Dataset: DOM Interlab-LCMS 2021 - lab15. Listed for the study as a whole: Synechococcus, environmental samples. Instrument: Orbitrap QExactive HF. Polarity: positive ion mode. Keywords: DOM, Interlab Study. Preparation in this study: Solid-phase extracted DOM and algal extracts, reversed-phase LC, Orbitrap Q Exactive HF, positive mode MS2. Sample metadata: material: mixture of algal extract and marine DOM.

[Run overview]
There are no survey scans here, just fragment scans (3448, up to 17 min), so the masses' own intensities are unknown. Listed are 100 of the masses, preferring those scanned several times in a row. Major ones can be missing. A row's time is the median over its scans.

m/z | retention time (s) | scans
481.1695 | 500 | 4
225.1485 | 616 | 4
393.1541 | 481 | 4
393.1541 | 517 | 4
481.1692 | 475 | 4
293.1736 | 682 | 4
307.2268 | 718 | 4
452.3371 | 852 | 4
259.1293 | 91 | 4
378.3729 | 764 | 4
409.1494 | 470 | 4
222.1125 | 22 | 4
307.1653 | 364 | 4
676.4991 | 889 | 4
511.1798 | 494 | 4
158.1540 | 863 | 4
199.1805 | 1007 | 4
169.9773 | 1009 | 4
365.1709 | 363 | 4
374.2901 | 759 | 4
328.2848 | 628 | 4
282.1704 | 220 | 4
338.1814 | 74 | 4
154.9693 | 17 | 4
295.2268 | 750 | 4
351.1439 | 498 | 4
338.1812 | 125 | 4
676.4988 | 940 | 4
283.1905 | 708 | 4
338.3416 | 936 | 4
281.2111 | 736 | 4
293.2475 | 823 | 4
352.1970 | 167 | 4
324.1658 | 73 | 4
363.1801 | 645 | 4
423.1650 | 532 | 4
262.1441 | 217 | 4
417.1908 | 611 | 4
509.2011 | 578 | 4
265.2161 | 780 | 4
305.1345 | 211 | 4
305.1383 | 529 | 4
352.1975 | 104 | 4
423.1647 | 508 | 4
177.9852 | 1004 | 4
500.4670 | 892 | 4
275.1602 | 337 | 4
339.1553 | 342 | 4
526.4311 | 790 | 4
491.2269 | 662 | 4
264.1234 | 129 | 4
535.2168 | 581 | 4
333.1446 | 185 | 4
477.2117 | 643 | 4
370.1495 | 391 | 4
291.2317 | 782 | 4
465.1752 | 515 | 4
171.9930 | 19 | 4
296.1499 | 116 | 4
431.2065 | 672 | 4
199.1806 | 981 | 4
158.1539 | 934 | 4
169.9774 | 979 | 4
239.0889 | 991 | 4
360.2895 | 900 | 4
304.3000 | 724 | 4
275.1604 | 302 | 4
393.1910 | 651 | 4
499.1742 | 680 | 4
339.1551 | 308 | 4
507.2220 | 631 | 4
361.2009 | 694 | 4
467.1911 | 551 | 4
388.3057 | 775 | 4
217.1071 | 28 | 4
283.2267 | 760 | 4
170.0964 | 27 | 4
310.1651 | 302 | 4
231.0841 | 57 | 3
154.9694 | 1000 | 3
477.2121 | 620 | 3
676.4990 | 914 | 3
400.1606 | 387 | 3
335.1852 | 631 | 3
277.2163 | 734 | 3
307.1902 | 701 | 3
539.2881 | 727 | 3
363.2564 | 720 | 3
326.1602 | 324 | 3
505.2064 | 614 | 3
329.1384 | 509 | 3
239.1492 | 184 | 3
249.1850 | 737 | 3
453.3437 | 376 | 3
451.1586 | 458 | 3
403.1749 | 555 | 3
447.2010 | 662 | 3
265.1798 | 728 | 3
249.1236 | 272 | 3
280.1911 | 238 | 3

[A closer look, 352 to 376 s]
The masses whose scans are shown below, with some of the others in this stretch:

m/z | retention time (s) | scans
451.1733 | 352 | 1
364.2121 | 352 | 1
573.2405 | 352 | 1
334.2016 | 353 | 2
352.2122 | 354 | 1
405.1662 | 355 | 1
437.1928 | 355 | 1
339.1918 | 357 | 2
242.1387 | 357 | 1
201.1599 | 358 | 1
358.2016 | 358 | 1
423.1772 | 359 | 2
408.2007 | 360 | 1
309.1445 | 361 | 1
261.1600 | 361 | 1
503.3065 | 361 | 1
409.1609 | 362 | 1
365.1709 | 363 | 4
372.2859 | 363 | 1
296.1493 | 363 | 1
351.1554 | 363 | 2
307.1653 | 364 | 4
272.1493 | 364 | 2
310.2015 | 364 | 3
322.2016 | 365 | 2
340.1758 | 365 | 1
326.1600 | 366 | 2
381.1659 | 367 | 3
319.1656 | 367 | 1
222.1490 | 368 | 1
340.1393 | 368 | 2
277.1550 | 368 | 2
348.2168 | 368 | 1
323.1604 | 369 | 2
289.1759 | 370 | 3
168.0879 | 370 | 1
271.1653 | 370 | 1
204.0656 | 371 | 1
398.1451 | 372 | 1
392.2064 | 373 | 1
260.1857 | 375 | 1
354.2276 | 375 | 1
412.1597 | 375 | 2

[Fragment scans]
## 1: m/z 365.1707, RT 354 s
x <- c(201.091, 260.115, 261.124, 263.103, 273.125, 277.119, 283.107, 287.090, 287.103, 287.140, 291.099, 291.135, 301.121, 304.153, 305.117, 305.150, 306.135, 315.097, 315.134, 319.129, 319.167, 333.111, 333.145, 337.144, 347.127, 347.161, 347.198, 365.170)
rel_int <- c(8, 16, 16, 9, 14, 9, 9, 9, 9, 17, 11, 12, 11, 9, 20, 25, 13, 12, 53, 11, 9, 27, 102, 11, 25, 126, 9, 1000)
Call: Ion formula C18H25N2O6+; adduct and structure open. Confidence 0.97.
Peak formulas, by exact mass:
- m/z 201.091 C13H13O2+
- m/z 261.124 C14H17N2O3+
- m/z 263.103 C13H15N2O4+
- m/z 273.125 C15H17N2O3+ (C3H8O3 lost)
- m/z 277.119 C14H17N2O4+ (C4H8O2 lost)
- m/z 287.103 C15H15N2O4+
- m/z 287.140 C16H19N2O3+ (C2H6O3 lost)
- m/z 291.099 C14H15N2O5+ (C4H10O lost)
- m/z 291.135 C15H19N2O4+ (C3H6O2 lost)
- m/z 305.150 C16H21N2O4+ (C2H4O2 lost)
- m/z 306.135 C16H20NO5+ (C2H5NO lost)
- m/z 315.134 C17H19N2O4+
- m/z 319.129 C16H19N2O5+ (C2H6O lost)
- m/z 319.167 C17H23N2O4+ (CH2O2 lost)
- m/z 333.145 C17H21N2O5+ (CH4O lost)
- m/z 347.161 C18H23N2O5+ (H2O lost)
- m/z 365.170 precursor

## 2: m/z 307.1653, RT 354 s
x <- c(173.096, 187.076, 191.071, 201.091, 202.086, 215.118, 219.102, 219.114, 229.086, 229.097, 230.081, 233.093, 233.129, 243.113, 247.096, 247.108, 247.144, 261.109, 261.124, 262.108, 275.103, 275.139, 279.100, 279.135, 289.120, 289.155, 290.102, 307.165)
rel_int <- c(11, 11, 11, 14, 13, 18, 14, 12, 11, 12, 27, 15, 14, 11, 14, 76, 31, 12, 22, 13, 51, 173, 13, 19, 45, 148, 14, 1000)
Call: Ion formula C16H23N2O4+; adduct and structure open. Confidence 0.99.
Peak formulas, by exact mass:
- m/z 173.096 C12H13O+
- m/z 187.076 C12H11O2+
- m/z 191.071 C11H11O3+
- m/z 201.091 C13H13O2+
- m/z 202.086 C12H12NO2+
- m/z 215.118 C13H15N2O+ (C3H8O3 lost)
- m/z 219.102 C13H15O3+ (C3H8N2O lost)
- m/z 219.114 C12H15N2O2+ (C4H8O2 lost)
- m/z 229.086 C14H13O3+
- m/z 229.097 C13H13N2O2+
- m/z 230.081 C13H12NO3+
- m/z 233.093 C12H13N2O3+ (C4H10O lost)
- m/z 233.129 C13H17N2O2+ (C3H6O2 lost)
- m/z 243.113 C14H15N2O2+
- m/z 247.108 C13H15N2O3+ (C3H8O lost)
- m/z 247.144 C14H19N2O2+ (C2H4O2 lost)
- m/z 261.124 C14H17N2O3+ (C2H6O lost)
- m/z 262.108 C14H16NO4+ (C2H7N lost)
- m/z 275.139 C15H19N2O3+ (CH4O lost)
- m/z 279.135 C14H19N2O4+ (C2H4 lost)
- m/z 289.155 C16H21N2O3+ (H2O lost)
- m/z 307.165 precursor

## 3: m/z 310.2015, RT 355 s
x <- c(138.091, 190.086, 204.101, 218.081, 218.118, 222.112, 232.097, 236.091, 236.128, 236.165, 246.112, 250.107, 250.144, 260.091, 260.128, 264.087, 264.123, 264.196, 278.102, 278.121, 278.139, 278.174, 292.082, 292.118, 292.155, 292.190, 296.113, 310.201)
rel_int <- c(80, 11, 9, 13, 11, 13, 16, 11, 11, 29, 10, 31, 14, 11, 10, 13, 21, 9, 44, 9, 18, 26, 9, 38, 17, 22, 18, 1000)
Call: Ion formula probably C17H28NO4+.

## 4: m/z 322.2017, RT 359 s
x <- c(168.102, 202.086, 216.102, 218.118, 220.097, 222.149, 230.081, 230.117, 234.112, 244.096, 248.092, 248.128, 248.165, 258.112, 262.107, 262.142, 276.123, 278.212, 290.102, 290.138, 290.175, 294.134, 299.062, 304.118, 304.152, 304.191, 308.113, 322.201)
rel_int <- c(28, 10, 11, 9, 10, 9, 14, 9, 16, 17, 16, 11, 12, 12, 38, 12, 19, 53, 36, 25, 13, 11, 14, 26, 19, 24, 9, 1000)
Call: Ion formula probably C18H28NO4+. This scan alone may not settle the call.

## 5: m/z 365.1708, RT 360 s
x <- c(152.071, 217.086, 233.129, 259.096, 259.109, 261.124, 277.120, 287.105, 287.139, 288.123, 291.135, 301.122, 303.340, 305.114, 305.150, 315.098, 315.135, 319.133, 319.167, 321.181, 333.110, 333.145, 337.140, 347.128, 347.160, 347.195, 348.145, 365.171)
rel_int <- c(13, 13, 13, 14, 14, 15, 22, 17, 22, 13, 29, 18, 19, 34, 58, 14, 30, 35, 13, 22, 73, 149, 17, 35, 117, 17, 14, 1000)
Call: Ion formula C18H25N2O6+; adduct and structure open. Confidence 0.97.
Peak formulas, by exact mass:
- m/z 152.071 C8H10NO2+
- m/z 217.086 C13H13O3+
- m/z 233.129 C13H17N2O2+
- m/z 259.096 C15H15O4+
- m/z 259.109 C14H15N2O3+
- m/z 261.124 C14H17N2O3+
- m/z 277.120 C14H17N2O4+ (C4H8O2 lost)
- m/z 287.139 C16H19N2O3+ (C2H6O3 lost)
- m/z 288.123 C16H18NO4+ (C2H7NO2 lost)
- m/z 291.135 C15H19N2O4+ (C3H6O2 lost)
- m/z 305.114 C15H17N2O5+ (C3H8O lost)
- m/z 305.150 C16H21N2O4+ (C2H4O2 lost)
- m/z 315.135 C17H19N2O4+
- m/z 319.167 C17H23N2O4+ (CH2O2 lost)
- m/z 321.181 C17H25N2O4+ (CO2 lost)
- m/z 333.145 C17H21N2O5+ (CH4O lost)
- m/z 337.140 C16H21N2O6+ (C2H4 lost)
- m/z 347.160 C18H23N2O5+ (H2O lost)
- m/z 348.145 C18H22NO6+ (NH3 lost)
- m/z 365.171 precursor

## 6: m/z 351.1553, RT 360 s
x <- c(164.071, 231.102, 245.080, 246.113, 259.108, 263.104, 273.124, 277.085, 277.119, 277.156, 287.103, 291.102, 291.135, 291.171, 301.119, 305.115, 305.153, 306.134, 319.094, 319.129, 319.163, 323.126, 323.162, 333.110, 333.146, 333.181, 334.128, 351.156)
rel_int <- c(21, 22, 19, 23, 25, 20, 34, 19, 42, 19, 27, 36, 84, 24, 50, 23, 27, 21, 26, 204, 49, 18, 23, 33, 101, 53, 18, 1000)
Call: Ion formula C17H23N2O6+; adduct and structure open. Confidence 0.97.
Peak formulas, by exact mass:
- m/z 164.071 C9H10NO2+
- m/z 231.102 C14H15O3+
- m/z 245.080 C14H13O4+
- m/z 246.113 C14H16NO3+
- m/z 259.108 C14H15N2O3+ (C3H8O3 lost)
- m/z 263.104 C13H15N2O4+ (C4H8O2 lost)
- m/z 273.124 C15H17N2O3+ (C2H6O3 lost)
- m/z 277.119 C14H17N2O4+ (C3H6O2 lost)
- m/z 277.156 C15H21N2O3+ (C2H2O3 lost)
- m/z 287.103 C15H15N2O4+
- m/z 291.135 C15H19N2O4+ (C2H4O2 lost)
- m/z 301.119 C16H17N2O4+
- m/z 306.134 C16H20NO5+ (CH3NO lost)
- m/z 319.129 C16H19N2O5+ (CH4O lost)
- m/z 323.126 C15H19N2O6+ (C2H4 lost)
- m/z 323.162 C16H23N2O5+ (CO lost)
- m/z 333.146 C17H21N2O5+ (H2O lost)
- m/z 334.128 C17H20NO6+ (NH3 lost)
- m/z 351.156 precursor

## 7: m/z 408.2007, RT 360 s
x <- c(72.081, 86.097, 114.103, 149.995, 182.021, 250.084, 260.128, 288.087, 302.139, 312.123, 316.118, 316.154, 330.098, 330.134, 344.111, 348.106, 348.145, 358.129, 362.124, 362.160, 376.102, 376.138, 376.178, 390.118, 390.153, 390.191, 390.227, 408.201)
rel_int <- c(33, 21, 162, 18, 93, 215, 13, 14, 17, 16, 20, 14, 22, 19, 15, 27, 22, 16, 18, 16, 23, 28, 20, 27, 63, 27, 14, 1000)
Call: Mass differences fit H2O to 390.191. Small ions: 114.103 C5H12N3+, 86.097 C5H12N+, 72.081 C4H10N+. No formula scored well. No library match.

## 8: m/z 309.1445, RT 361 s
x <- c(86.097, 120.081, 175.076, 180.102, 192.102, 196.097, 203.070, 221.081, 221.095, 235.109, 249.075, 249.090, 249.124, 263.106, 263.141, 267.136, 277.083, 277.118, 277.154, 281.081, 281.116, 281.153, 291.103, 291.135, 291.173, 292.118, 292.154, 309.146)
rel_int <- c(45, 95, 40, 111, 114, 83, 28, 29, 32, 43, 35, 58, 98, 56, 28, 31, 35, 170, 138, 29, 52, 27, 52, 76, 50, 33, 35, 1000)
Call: Ion formula C15H21N2O5+; adduct and structure open. Confidence 0.97.
Peak formulas, by exact mass:
- m/z 86.097 C5H12N+
- m/z 120.081 C8H10N+
- m/z 175.076 C11H11O2+
- m/z 180.102 C10H14NO2+
- m/z 192.102 C11H14NO2+
- m/z 196.097 C10H14NO3+
- m/z 203.070 C12H11O3+
- m/z 221.081 C12H13O4+ (C3H8N2O lost)
- m/z 249.075 C13H13O5+ (C2H8N2 lost)
- m/z 249.124 C13H17N2O3+ (C2H4O2 lost)
- m/z 277.118 C14H17N2O4+ (CH4O lost)
- m/z 291.135 C15H19N2O4+ (H2O lost)
- m/z 292.118 C15H18NO5+ (NH3 lost)
- m/z 309.146 precursor

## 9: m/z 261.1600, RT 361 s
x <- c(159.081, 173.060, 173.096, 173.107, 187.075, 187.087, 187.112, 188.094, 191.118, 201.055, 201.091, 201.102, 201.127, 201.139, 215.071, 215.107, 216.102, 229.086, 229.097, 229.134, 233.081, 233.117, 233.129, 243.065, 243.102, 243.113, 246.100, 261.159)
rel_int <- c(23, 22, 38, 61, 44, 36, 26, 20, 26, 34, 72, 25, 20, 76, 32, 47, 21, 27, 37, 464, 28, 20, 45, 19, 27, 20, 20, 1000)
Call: Ion formula probably C15H21N2O2+. Confidence 0.59.
Peak formulas, by exact mass:
- m/z 159.081 C11H11O+
- m/z 173.060 C11H9O2+ (C4H12N2 lost)
- m/z 173.096 C12H13O+ (C3H8N2O lost)
- m/z 173.107 C11H13N2+ (C4H8O2 lost)
- m/z 187.075 C12H11O2+ (C3H10N2 lost)
- m/z 187.087 C11H11N2O+ (C4H10O lost)
- m/z 187.112 C13H15O+ (C2H6N2O lost)
- m/z 191.118 C11H15N2O+ (C4H6O lost)
- m/z 201.091 C13H13O2+ (C2H8N2 lost)
- m/z 201.102 C12H13N2O+ (C3H8O lost)
- m/z 201.127 C14H17O+ (CH4N2O lost)
- m/z 201.139 C13H17N2+ (C2H4O2 lost)
- m/z 215.107 C14H15O2+ (CH6N2 lost)
- m/z 216.102 C13H14NO2+ (C2H7N lost)
- m/z 229.134 C14H17N2O+ (CH4O lost)
- m/z 233.129 C13H17N2O2+ (C2H4 lost)
- m/z 261.159 precursor
Possible structures for C15H20N2O2 [M+H]+ (probability):
- COC1(OC)CCCN2CC(c3ccccc3)N=C21 (0.15)
- none of these (0.85)

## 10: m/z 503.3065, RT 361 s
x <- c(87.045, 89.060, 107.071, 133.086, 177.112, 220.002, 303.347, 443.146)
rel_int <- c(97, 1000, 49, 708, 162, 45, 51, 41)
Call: Best structure, with high confidence: undecaethylene glycol, OCCOCCOCCOCCOCCOCCOCCOCCOCCOCCOCCO (C22H46O12, [M+H]+). Confidence 0.92. Likely class: Organooxygen compounds.
Peak formulas, by exact mass:
- m/z 87.045 C4H7O2+
- m/z 89.060 C4H9O2+ (*CCOCCO)
- m/z 107.071 C4H11O3+ (*OCCOCCO)
- m/z 133.086 C6H13O3+ (*CCOCCOCCO)
- m/z 177.112 C8H17O4+ (*CCOCCOCCOCCO)
Possible structures for C22H46O12 [M+H]+ (probability):
- undecaethylene glycol, OCCOCCOCCOCCOCCOCCOCCOCCOCCOCCOCCO (0.92)
- none of these (0.08)

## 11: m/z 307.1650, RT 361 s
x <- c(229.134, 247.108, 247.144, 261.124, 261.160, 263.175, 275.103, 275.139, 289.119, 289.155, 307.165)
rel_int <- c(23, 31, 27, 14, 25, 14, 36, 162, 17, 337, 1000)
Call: Ion C16H23N2O4+, likely [M+H]+ of C16H22N2O4; structure open. Confidence 0.88.
Peak formulas, by exact mass:
- m/z 229.134 C14H17N2O+ (C2H6O3 lost)
- m/z 247.108 C13H15N2O3+ (C3H8O lost)
- m/z 247.144 C14H19N2O2+ (C2H4O2 lost)
- m/z 261.124 C14H17N2O3+ (C2H6O lost)
- m/z 261.160 C15H21N2O2+ (CH2O2 lost)
- m/z 263.175 C15H23N2O2+ (CO2 lost)
- m/z 275.139 C15H19N2O3+ (CH4O lost)
- m/z 289.155 C16H21N2O3+ (H2O lost)
- m/z 307.165 precursor

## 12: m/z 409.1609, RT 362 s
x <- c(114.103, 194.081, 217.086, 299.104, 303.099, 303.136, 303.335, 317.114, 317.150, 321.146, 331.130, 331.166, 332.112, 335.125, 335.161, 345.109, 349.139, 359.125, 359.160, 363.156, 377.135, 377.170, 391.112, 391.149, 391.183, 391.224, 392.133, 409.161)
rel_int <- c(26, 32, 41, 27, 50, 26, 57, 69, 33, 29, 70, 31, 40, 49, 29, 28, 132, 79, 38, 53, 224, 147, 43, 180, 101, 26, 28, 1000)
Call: Ion formula probably C19H25N2O8+. Confidence 0.81.
Peak formulas, by exact mass:
- m/z 194.081 C10H12NO3+
- m/z 217.086 C13H13O3+
- m/z 299.104 C16H15N2O4+
- m/z 303.099 C15H15N2O5+
- m/z 317.114 C16H17N2O5+ (C3H8O3 lost)
- m/z 317.150 C17H21N2O4+ (C2H4O4 lost)
- m/z 321.146 C16H21N2O5+ (C3H4O3 lost)
- m/z 331.130 C17H19N2O5+ (C2H6O3 lost)
- m/z 331.166 C18H23N2O4+ (CH2O4 lost)
- m/z 332.112 C17H18NO6+ (C2H7NO2 lost)
- m/z 335.125 C16H19N2O6+ (C3H6O2 lost)
- m/z 335.161 C17H23N2O5+ (C2H2O3 lost)
- m/z 345.109 C17H17N2O6+
- m/z 349.139 C17H21N2O6+ (C2H4O2 lost)
- m/z 359.125 C18H19N2O6+
- m/z 363.156 C18H23N2O6+ (CH2O2 lost)
- m/z 377.135 C18H21N2O7+ (CH4O lost)
- m/z 391.149 C19H23N2O7+ (H2O lost)
- m/z 409.161 precursor

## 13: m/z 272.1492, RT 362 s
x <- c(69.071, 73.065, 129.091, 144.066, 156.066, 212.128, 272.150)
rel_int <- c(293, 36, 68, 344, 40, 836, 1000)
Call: Ion formula probably C13H22NO5+. Confidence 0.80.
Peak formulas, by exact mass:
- m/z 69.071 C5H9+
- m/z 73.065 C4H9O+
- m/z 129.091 C7H13O2+
- m/z 144.066 C6H10NO3+
- m/z 156.066 C7H10NO3+
- m/z 212.128 C11H18NO3+ (C2H4O2 lost)
- m/z 272.150 precursor

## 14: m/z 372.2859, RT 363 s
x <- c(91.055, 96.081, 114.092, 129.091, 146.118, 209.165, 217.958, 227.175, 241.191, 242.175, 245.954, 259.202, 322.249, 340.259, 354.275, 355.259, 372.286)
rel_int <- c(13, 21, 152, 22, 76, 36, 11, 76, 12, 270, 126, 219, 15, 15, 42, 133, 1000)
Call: Ion C19H38N3O4+, likely [M+H]+ of C19H37N3O4; structure open. Confidence 0.97.
Peak formulas, by exact mass:
- m/z 91.055 C7H7+
- m/z 96.081 C6H10N+
- m/z 114.092 C6H12NO+
- m/z 129.091 C7H13O2+
- m/z 146.118 C7H16NO2+
- m/z 209.165 C12H21N2O+
- m/z 227.175 C12H23N2O2+
- m/z 241.191 C13H25N2O2+
- m/z 242.175 C13H24NO3+
- m/z 259.202 C13H27N2O3+
- m/z 322.249 C18H32N3O2+
- m/z 340.259 C18H34N3O3+ (CH4O lost)
- m/z 354.275 C19H36N3O3+ (H2O lost)
- m/z 355.259 C19H35N2O4+ (NH3 lost)
- m/z 372.286 precursor
Possible structures for C19H37N3O4 [M+H]+ (probability):
- COC(=O)CCCCCNC(=O)CCCCCNC(=O)CCCCCN (in silico) (0.21)
- none of these (0.79)

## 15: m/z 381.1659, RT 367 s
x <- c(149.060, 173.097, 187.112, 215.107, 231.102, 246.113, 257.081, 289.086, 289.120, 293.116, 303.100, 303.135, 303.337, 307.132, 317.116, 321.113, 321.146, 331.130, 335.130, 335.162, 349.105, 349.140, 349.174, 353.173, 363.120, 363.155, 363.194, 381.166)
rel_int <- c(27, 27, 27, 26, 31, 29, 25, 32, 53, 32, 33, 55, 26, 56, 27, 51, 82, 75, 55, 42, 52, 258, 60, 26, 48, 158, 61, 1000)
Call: Ion formula probably C18H25N2O7+. This scan alone may not settle the call. Confidence 0.85.
Peak formulas, by exact mass:
- m/z 149.060 C9H9O2+
- m/z 173.097 C12H13O+
- m/z 187.112 C13H15O+
- m/z 215.107 C14H15O2+
- m/z 231.102 C14H15O3+
- m/z 246.113 C14H16NO3+
- m/z 257.081 C15H13O4+
- m/z 303.135 C16H19N2O4+ (C2H6O3 lost)
- m/z 321.146 C16H21N2O5+ (C2H4O2 lost)
- m/z 331.130 C17H19N2O5+
- m/z 335.162 C17H23N2O5+ (CH2O2 lost)
- m/z 349.140 C17H21N2O6+ (CH4O lost)
- m/z 363.155 C18H23N2O6+ (H2O lost)
- m/z 381.166 precursor

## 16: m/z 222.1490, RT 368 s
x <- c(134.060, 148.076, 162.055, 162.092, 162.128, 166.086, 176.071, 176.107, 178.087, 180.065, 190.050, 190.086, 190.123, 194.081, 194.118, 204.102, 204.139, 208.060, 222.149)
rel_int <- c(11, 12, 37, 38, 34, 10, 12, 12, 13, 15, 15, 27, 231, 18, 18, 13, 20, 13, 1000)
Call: Ion formula C13H20NO2+; adduct and structure open. Confidence 0.99.
Peak formulas, by exact mass:
- m/z 134.060 C8H8NO+ (C5H12O lost)
- m/z 148.076 C9H10NO+ (C4H10O lost)
- m/z 162.092 C10H12NO+ (C3H8O lost)
- m/z 162.128 C11H16N+ (C2H4O2 lost)
- m/z 166.086 C9H12NO2+ (C4H8 lost)
- m/z 176.107 C11H14NO+ (C2H6O lost)
- m/z 178.087 C10H12NO2+ (C3H8 lost)
- m/z 190.123 C12H16NO+ (CH4O lost)
- m/z 194.118 C11H16NO2+ (C2H4 lost)
- m/z 204.139 C13H18NO+ (H2O lost)
- m/z 222.149 precursor

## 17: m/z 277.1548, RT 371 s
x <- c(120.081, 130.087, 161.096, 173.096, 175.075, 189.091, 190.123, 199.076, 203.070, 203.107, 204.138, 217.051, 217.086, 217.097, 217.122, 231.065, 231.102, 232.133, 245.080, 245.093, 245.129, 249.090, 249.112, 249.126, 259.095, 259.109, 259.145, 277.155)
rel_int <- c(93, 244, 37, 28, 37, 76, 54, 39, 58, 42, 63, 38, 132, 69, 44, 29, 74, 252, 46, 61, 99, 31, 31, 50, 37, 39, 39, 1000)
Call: Ion formula C15H21N2O3+; adduct and structure open. Confidence 0.91.
Peak formulas, by exact mass:
- m/z 120.081 C8H10N+
- m/z 130.087 C6H12NO2+
- m/z 161.096 C11H13O+
- m/z 173.096 C12H13O+
- m/z 175.075 C11H11O2+
- m/z 189.091 C12H13O2+ (C3H8N2O lost)
- m/z 190.123 C12H16NO+ (C3H5NO2 lost)
- m/z 199.076 C13H11O2+
- m/z 203.070 C12H11O3+ (C3H10N2 lost)
- m/z 203.107 C13H15O2+ (C2H6N2O lost)
- m/z 204.138 C13H18NO+ (C2H3NO2 lost)
- m/z 217.086 C13H13O3+ (C2H8N2 lost)
- m/z 217.097 C12H13N2O2+ (C3H8O lost)
- m/z 217.122 C14H17O2+ (CH4N2O lost)
- m/z 231.102 C14H15O3+ (CH6N2 lost)
- m/z 232.133 C14H18NO2+ (CH3NO lost)
- m/z 245.129 C14H17N2O2+ (CH4O lost)
- m/z 259.145 C15H19N2O2+ (H2O lost)
- m/z 277.155 precursor

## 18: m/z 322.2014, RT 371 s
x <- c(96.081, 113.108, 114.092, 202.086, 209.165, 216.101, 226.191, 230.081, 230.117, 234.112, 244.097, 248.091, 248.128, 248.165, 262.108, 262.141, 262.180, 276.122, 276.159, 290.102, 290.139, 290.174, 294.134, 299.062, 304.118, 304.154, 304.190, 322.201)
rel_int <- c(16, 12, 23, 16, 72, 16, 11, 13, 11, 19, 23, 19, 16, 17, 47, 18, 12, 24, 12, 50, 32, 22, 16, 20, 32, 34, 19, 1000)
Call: Ion formula C18H28NO4+; adduct and structure open. This scan alone may not settle the call.

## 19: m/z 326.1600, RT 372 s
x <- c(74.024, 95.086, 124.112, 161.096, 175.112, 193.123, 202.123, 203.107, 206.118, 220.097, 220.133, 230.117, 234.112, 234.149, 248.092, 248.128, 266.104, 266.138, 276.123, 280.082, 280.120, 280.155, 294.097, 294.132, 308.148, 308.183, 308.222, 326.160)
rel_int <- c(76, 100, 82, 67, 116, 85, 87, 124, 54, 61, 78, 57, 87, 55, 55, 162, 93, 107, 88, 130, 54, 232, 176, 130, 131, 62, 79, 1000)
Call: Ion formula C16H24NO6+; adduct and structure open. Confidence 0.99.
Peak formulas, by exact mass:
- m/z 74.024 C2H4NO2+
- m/z 95.086 C7H11+
- m/z 124.112 C8H14N+
- m/z 161.096 C11H13O+
- m/z 175.112 C12H15O+
- m/z 193.123 C12H17O2+
- m/z 202.123 C13H16NO+
- m/z 203.107 C13H15O2+
- m/z 206.118 C12H16NO2+
- m/z 220.097 C12H14NO3+
- m/z 220.133 C13H18NO2+
- m/z 230.117 C14H16NO2+
- m/z 234.112 C13H16NO3+ (C3H8O3 lost)
- m/z 234.149 C14H20NO2+ (C2H4O4 lost)
- m/z 248.092 C13H14NO4+
- m/z 248.128 C14H18NO3+ (C2H6O3 lost)
- m/z 266.104 C13H16NO5+ (C3H8O lost)
- m/z 266.138 C14H20NO4+ (C2H4O2 lost)
- m/z 276.123 C15H18NO4+
- m/z 280.120 C14H18NO5+ (C2H6O lost)
- m/z 280.155 C15H22NO4+ (CH2O2 lost)
- m/z 326.160 precursor

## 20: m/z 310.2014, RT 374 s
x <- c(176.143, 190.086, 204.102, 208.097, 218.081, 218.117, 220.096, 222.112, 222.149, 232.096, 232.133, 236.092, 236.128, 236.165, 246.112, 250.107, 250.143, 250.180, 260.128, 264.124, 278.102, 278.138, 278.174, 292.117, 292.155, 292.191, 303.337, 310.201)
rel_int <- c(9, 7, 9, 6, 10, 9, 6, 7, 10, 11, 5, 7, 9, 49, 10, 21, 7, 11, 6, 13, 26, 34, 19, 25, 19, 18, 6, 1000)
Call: Ion formula probably C17H28NO4+.

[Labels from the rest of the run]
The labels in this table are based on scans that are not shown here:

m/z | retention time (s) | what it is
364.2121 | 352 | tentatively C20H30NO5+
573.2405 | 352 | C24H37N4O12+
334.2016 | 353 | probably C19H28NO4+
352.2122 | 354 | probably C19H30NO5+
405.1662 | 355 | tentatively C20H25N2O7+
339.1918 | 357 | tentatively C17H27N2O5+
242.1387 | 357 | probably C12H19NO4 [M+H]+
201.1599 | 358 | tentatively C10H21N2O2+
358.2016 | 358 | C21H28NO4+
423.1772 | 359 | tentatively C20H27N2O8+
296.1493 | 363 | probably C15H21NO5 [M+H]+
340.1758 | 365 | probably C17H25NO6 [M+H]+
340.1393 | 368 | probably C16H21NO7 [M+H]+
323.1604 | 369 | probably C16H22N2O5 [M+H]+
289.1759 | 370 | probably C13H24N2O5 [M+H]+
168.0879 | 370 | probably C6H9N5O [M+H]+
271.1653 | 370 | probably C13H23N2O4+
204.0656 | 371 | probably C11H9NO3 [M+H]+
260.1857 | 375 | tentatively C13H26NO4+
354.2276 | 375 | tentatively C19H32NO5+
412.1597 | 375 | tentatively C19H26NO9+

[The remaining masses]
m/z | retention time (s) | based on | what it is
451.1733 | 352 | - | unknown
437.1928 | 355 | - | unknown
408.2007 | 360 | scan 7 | unknown
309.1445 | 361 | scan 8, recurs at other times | C15H21N2O5+ (perhaps background, or a peak's tail)
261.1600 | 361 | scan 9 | tentatively C15H21N2O2+
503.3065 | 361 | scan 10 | undecaethylene glycol, C22H46O12 [M+H]+, usually a lab contaminant
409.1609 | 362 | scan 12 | tentatively C19H25N2O8+
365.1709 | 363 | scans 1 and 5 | C18H25N2O6+
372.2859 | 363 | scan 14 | probably C19H37N3O4 [M+H]+
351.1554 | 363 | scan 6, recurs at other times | C17H23N2O6+ (perhaps background, or a peak's tail)
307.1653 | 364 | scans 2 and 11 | probably C16H22N2O4 [M+H]+
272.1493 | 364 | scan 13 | tentatively C13H22NO5+
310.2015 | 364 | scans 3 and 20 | tentatively C17H28NO4+
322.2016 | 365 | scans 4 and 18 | tentatively C18H28NO4+
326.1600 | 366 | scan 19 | C16H24NO6+
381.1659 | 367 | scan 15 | tentatively C18H25N2O7+
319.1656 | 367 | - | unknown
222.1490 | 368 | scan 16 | C13H20NO2+
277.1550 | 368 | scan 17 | C15H21N2O3+
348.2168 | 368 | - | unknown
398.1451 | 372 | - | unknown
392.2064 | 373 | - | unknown